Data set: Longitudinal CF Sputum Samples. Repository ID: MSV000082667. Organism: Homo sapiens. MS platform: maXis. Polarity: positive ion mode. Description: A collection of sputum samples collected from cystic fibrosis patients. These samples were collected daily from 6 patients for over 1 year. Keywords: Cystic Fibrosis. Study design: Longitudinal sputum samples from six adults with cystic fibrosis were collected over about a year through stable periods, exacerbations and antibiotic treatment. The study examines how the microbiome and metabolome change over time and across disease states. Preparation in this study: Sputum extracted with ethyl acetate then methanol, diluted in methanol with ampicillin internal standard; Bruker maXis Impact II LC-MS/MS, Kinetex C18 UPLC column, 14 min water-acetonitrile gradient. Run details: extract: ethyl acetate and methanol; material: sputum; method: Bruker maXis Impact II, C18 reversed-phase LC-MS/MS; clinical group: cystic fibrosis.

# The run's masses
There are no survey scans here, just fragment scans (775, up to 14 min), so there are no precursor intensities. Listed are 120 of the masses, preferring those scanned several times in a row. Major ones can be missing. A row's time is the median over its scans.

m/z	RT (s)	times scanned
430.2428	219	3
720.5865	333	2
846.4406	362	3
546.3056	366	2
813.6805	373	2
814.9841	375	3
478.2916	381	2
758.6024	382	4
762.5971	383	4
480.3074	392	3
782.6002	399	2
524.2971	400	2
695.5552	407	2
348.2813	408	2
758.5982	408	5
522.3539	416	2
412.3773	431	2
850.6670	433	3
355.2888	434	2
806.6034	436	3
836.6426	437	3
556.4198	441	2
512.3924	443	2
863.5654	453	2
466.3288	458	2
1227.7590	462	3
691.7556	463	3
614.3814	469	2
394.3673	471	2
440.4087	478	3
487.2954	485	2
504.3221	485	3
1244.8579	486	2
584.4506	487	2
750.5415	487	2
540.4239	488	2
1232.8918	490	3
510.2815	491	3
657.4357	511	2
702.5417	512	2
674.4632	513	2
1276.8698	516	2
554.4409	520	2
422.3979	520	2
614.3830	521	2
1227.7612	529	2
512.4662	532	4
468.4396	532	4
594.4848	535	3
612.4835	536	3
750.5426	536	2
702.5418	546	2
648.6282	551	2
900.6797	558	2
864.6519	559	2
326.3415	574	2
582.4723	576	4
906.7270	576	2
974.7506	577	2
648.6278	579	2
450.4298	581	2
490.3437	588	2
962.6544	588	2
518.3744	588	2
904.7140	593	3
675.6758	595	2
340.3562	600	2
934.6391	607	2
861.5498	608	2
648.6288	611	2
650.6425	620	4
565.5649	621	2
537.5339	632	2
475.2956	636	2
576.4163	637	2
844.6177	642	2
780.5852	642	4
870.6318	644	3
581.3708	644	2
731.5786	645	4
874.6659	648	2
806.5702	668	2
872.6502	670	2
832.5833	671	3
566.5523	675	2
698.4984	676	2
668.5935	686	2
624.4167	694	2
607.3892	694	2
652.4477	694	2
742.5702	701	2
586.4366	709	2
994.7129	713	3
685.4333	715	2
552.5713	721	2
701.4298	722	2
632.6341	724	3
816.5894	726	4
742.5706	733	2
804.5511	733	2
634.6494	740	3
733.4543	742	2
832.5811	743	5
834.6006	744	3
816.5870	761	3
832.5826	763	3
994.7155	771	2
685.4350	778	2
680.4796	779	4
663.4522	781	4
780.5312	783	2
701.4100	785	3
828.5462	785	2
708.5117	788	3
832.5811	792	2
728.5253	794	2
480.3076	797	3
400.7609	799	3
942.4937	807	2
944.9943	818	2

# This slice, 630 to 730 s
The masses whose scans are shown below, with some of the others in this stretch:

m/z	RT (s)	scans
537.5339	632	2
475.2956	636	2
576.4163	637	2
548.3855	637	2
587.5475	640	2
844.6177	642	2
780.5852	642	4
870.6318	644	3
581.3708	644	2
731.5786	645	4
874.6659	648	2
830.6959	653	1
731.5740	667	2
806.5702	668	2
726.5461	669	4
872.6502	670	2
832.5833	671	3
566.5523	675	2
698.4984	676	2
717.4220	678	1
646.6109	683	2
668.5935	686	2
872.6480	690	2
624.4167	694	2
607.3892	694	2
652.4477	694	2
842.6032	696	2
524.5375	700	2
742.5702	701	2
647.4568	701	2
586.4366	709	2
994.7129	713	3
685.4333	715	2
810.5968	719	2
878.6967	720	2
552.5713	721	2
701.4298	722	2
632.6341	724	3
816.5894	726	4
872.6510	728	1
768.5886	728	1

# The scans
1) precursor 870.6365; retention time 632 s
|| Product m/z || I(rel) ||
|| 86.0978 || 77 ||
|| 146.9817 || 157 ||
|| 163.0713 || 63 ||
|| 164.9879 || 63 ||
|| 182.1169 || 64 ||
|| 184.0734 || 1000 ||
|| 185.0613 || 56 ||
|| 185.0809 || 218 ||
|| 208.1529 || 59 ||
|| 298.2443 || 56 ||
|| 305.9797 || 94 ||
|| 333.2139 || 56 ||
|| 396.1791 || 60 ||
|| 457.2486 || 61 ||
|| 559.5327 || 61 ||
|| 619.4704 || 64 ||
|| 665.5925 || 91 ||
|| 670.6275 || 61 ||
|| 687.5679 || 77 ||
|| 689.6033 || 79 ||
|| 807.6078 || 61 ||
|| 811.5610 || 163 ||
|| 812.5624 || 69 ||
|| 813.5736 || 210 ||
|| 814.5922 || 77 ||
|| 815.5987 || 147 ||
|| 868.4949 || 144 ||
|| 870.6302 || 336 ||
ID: A weak lead: PC 44:7, C52H90NO8P, [M+H-H2O]+.
Assigned peaks: 182.1169 C10H16NO2+; 185.0809 C9H13O4+; 208.1529 C9H22NO4+; 811.5610 C49H80O7P+ (C3H9N lost); 813.5736 C49H82O7P+ (C3H7N lost); 815.5987 C49H84O7P+ (C3H5N lost); 870.6302 C52H89NO7P+ (precursor)

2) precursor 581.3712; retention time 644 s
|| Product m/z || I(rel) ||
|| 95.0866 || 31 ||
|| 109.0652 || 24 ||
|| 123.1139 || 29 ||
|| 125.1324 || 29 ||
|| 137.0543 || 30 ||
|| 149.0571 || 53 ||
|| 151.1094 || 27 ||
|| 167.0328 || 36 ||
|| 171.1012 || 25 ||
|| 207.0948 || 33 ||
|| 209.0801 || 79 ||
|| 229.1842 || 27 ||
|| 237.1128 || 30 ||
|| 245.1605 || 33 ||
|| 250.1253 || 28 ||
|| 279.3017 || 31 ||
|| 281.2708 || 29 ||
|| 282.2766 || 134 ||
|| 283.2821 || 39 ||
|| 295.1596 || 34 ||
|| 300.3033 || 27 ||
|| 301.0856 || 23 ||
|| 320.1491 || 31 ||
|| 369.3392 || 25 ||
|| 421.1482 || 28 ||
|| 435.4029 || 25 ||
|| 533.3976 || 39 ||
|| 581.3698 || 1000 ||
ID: Fragments with one fitting formula: 125.1324 C9H17+, 95.0866 C7H11+.

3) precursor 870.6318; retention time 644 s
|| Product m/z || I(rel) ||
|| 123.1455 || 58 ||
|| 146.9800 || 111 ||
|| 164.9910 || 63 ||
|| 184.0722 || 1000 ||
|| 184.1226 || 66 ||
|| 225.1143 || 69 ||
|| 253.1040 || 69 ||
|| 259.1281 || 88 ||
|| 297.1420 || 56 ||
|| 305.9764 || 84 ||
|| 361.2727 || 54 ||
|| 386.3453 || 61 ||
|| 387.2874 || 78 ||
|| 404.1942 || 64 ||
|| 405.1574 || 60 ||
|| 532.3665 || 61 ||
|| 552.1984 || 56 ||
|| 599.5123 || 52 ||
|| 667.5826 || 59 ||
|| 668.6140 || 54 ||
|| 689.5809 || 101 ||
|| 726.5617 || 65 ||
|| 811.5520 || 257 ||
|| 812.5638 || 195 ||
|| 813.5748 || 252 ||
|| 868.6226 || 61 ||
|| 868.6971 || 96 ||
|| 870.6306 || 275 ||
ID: Tentative composition C50H90NNaO7P+. Another ion of the same compound would help confirm this.
Assigned peaks: 164.9910 C2H7NaO5P+; 811.5520 C47H81NaO7P+ (C3H9N lost); 813.5748 C47H83NaO7P+ (C3H7N lost); 870.6306 C50H90NNaO7P+ (precursor)

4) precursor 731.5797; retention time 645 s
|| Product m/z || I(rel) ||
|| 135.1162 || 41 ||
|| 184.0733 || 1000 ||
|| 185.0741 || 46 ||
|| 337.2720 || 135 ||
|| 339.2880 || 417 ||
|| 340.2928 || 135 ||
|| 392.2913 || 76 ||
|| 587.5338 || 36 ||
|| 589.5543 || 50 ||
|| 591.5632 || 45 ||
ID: Ion formula C41H81NO7P+; adduct and structure open. Likely class: Glycerophospholipids. What was isolated is the M+1 isotope of that ion.

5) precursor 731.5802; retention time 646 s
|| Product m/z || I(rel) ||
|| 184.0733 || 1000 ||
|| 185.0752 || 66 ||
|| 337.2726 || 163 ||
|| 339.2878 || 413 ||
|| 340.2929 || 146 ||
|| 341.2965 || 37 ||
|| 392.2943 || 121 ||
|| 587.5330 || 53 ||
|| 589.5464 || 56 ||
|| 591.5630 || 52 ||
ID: Tentative composition C41H81NO7P+. Likely class: Glycerophospholipids. What was isolated is the M+1 isotope of that ion.

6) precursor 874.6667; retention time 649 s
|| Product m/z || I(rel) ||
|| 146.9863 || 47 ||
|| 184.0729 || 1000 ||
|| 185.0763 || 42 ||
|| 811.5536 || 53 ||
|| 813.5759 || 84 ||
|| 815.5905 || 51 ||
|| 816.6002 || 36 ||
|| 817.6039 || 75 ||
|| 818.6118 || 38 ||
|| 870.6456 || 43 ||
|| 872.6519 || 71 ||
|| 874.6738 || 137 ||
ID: Likely the lipid PC O-44:7 (C52H92NO7P, [M+H]+). A better scan would help confirm this.
Assigned peaks: 815.5905 C49H84O7P+ (C3H9N lost); 817.6039 C49H86O7P+ (C3H7N lost); 874.6738 C52H93NO7P+ (precursor)

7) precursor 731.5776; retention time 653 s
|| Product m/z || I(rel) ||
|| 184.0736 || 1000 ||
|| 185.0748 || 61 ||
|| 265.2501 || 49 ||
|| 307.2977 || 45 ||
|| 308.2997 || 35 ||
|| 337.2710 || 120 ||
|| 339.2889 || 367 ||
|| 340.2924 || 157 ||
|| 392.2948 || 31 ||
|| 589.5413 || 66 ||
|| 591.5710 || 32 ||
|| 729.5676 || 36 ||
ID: Ion formula C41H81NO7P+; adduct and structure open. Likely class: Glycerophospholipids. What was isolated is the M+1 isotope of that ion.

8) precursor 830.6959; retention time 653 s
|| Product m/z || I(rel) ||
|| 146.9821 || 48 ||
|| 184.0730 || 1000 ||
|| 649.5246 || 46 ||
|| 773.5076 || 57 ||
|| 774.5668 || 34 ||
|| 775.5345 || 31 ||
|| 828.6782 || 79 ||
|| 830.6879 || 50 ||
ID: Ion C48H97NO7P+, likely [M+H]+ of C48H96NO7P; structure open. Likely class: Glycerophospholipids.

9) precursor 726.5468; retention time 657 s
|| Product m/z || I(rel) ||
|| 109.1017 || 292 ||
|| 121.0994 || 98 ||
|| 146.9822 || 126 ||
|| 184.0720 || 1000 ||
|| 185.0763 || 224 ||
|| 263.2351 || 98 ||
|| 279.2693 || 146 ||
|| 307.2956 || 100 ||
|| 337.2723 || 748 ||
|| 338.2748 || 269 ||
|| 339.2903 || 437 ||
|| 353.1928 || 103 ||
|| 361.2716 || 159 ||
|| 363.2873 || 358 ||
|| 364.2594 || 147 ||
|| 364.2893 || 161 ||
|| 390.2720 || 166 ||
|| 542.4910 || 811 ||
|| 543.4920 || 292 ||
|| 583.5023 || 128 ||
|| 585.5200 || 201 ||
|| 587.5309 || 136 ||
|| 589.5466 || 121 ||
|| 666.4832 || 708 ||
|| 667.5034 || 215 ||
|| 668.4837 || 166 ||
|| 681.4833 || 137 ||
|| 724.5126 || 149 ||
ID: Tentative composition C41H77NO7P+. A better scan would help confirm this.
Assigned peaks: 109.1017 C8H13+; 121.0994 C9H13+; 263.2351 C18H31O+; 279.2693 C19H35O+; 337.2723 C21H37O3+; 339.2903 C21H39O3+; 361.2716 C23H37O3+; 363.2873 C23H39O3+; 542.4910 C36H64NO2+; 585.5200 C39H69O3+; 666.4832 C38H69NO6P+ (C3H8O lost); 667.5034 C39H72O6P+ (C2H5NO lost); 681.4833 C39H70O7P+ (C2H7N lost)

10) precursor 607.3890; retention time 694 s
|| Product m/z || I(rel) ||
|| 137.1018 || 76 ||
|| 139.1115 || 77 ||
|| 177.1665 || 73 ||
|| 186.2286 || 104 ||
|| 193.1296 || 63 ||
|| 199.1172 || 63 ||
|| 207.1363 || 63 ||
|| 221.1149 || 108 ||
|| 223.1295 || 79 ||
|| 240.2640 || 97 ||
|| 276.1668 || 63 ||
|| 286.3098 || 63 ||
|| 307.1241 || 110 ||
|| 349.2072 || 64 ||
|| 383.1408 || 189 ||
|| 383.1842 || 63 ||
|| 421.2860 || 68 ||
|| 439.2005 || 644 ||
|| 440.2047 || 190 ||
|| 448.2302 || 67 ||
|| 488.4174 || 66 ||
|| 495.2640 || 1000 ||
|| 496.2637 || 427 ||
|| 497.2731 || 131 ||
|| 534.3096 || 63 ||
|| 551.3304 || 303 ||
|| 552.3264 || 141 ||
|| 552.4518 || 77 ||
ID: Ion C38H56O4P+, likely [M+H]+ of C38H55O4P; structure open. Likely class: Organic phosphoric acids and derivatives.
Ranked candidates for C38H55O4P [M+H]+: CC(C)(C)c1ccc(OP(=O)(Oc2ccc(C(C)(C)C)cc2C(C)(C)C)Oc2ccc(C(C)(C)C)cc2C(C)(C)C)cc1 (in silico) 20%; not listed 80%
Assigned peaks: 139.1115 C9H15O+; 383.1408 C22H24O4P+; 421.2860 C25H42O3P+; 439.2005 C26H32O4P+; 495.2640 C30H40O4P+; 551.3304 C34H48O4P+ (C4H8 lost)

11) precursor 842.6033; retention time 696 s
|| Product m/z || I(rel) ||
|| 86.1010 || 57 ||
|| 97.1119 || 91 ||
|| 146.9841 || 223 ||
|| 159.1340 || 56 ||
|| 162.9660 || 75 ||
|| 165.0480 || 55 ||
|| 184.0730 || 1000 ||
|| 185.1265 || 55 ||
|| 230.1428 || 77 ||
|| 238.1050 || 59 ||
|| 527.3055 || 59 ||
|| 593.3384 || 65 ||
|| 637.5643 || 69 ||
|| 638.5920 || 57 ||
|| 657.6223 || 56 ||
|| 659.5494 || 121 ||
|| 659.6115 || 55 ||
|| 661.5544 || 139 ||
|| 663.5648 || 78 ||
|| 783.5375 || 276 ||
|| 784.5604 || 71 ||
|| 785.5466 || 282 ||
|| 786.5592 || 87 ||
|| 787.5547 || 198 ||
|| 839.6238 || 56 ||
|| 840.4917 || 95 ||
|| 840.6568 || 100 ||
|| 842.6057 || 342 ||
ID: A weak lead: PC 42:7, C50H86NO8P, [M+H-H2O]+.
Assigned peaks: 146.9841 C4H4O4P+; 238.1050 C12H16NO4+; 783.5375 C47H76O7P+ (C3H9N lost); 784.5604 C47H79NO6P+ (C3H6O lost); 785.5466 C47H78O7P+ (C3H7N lost); 787.5547 C47H80O7P+ (C3H5N lost); 842.6057 C50H85NO7P+ (precursor)

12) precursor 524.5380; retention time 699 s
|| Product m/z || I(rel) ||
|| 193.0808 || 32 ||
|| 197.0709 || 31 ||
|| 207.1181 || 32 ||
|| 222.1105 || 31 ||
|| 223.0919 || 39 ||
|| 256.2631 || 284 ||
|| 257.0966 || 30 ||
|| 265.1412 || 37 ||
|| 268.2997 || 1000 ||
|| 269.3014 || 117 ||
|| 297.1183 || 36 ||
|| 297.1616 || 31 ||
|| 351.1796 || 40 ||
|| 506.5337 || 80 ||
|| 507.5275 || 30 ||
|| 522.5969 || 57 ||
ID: Ion formula C34H70NO2+; adduct and structure open. A better scan would help confirm this.
Assigned peaks: 256.2631 C16H34NO+; 268.2997 C18H38N+

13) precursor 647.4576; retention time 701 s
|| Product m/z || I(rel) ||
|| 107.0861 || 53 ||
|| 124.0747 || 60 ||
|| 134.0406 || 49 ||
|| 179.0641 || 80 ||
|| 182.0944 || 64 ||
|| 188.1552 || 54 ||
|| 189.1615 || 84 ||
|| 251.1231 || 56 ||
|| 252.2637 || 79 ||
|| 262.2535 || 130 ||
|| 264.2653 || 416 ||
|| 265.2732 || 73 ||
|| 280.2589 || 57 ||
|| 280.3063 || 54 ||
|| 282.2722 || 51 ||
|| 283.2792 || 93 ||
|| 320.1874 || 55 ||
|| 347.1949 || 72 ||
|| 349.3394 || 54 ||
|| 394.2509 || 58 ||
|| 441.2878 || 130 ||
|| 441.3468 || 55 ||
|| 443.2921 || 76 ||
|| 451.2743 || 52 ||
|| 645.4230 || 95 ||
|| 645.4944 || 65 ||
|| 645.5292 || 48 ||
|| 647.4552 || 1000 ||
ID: Ion formula C42H64O3P+; adduct and structure open. A better scan would help confirm this.

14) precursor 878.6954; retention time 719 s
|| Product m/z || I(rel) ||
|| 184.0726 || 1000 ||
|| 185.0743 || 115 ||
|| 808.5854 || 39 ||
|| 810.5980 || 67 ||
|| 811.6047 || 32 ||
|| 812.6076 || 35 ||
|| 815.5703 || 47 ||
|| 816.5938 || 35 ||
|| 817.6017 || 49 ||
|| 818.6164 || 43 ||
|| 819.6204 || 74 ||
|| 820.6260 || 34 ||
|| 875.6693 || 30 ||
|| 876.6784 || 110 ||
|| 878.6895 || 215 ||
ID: Ion C52H97NO7P+, likely [M+H]+ of C52H96NO7P; structure open.
Assigned peaks: 819.6204 C49H88O7P+ (C3H9N lost); 878.6895 C52H97NO7P+ (precursor)

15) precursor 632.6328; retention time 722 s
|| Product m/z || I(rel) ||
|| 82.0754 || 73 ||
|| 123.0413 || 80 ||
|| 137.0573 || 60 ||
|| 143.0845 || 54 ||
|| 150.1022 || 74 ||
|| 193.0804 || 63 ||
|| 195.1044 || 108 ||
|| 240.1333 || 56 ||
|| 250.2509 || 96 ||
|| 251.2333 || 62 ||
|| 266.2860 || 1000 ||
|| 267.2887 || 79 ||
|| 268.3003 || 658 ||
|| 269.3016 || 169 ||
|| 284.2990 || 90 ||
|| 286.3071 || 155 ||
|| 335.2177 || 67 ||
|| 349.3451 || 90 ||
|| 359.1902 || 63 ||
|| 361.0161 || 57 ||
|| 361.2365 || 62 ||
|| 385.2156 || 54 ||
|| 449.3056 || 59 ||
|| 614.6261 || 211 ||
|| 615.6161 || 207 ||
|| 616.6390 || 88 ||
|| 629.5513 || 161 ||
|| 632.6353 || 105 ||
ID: Tentative composition C42H82NO2+.
Assigned peaks: 143.0845 C11H11+; 250.2509 C17H32N+; 266.2860 C18H36N+; 268.3003 C18H38N+; 286.3071 C18H40NO+; 349.3451 C24H45O+; 614.6261 C42H80NO+ (H2O lost); 632.6353 C42H82NO2+ (precursor)

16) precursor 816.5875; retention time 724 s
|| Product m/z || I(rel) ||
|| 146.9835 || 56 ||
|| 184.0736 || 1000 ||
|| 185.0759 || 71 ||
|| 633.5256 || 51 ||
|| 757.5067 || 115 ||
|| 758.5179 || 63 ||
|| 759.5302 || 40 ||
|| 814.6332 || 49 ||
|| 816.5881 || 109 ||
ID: Tentative composition C46H84NNaO7P+. Likely class: Glycerophospholipids.
Assigned peaks: 146.9835 C4H4O4P+; 757.5067 C43H75NaO7P+ (C3H9N lost); 759.5302 C43H77NaO7P+ (C3H7N lost); 816.5881 C46H84NNaO7P+ (precursor)

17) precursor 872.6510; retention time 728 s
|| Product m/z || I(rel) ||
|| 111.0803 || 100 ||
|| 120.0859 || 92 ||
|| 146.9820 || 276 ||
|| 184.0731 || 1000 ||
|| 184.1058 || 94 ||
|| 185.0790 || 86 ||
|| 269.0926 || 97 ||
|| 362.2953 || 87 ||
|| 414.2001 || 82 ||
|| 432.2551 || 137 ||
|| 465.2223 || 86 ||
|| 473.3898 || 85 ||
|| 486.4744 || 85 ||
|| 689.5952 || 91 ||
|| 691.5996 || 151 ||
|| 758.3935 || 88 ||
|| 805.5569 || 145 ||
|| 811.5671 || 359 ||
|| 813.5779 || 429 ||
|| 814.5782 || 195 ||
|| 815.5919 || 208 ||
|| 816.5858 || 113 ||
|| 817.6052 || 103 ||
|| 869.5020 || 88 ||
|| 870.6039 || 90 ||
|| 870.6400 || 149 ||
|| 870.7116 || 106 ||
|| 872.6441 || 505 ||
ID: Neutral losses: C4H8 to 816.5858, C3H9N to 813.5779.

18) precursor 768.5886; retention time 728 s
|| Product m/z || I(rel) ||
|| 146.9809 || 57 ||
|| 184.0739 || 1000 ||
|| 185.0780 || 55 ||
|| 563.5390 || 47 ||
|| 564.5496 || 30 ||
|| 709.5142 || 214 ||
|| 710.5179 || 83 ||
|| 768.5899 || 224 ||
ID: Tentative composition C44H83NO7P+. A better scan would help confirm this.
Assigned peaks: 563.5390 C37H71O3+; 709.5142 C41H74O7P+ (C3H9N lost); 768.5899 C44H83NO7P+ (precursor)

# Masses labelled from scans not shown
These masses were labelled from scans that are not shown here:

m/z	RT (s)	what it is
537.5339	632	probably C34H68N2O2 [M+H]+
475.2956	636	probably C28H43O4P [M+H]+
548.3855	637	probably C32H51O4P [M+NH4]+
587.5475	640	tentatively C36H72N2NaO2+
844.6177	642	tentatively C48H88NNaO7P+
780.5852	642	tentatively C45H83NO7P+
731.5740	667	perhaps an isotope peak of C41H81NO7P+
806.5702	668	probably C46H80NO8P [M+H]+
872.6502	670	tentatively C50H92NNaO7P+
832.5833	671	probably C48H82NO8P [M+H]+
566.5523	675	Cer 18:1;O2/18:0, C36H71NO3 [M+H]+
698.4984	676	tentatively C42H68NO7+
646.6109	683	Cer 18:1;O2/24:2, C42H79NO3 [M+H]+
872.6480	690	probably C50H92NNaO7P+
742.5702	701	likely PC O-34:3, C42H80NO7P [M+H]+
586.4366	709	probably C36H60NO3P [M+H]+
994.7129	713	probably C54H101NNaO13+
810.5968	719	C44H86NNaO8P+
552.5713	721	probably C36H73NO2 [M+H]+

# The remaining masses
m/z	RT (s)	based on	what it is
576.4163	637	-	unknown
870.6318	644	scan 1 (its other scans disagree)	tentatively PC 44:7, C52H90NO8P [M+H-H2O]+
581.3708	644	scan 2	unknown
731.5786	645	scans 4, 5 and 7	perhaps an isotope peak of C41H81NO7P+
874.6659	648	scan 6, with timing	likely PC O-44:7, C52H92NO7P [M+H]+, though it may just be [M+2Na-H]+ of the molecule that gives 830.6959 (C48H96NO7P)
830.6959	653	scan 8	probably C48H96NO7P [M+H]+
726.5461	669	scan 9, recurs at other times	tentatively C41H77NO7P+ (perhaps background, or a peak's tail)
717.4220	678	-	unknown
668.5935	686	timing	probably [M+Na]+ of the molecule that gives 646.6109 (Cer 18:1;O2/24:2)
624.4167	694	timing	probably [M+NH4]+ of the molecule that gives 607.3892 (C38H55O4P)
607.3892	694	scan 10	probably C38H55O4P [M+H]+
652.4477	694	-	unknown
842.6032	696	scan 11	tentatively PC 42:7, C50H86NO8P [M+H-H2O]+
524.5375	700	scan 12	probably C34H70NO2+
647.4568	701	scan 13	probably C42H64O3P+
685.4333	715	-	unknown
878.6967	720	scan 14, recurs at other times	probably C52H96NO7P [M+H]+ (perhaps background, or a peak's tail)
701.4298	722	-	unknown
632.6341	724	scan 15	tentatively C42H82NO2+
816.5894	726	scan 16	tentatively C46H84NNaO7P+
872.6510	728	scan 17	unknown
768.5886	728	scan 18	tentatively C44H83NO7P+

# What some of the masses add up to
- At 683 s, 2 masses probably come from one molecule, Cer 18:1;O2/24:2 (C42H79NO3): 646.6109 [M+H]+ and 668.5935 [M+Na]+.
- At 694 s, 2 masses probably come from one molecule, C38H55O4P: 607.3892 [M+H]+ and 624.4167 [M+NH4]+.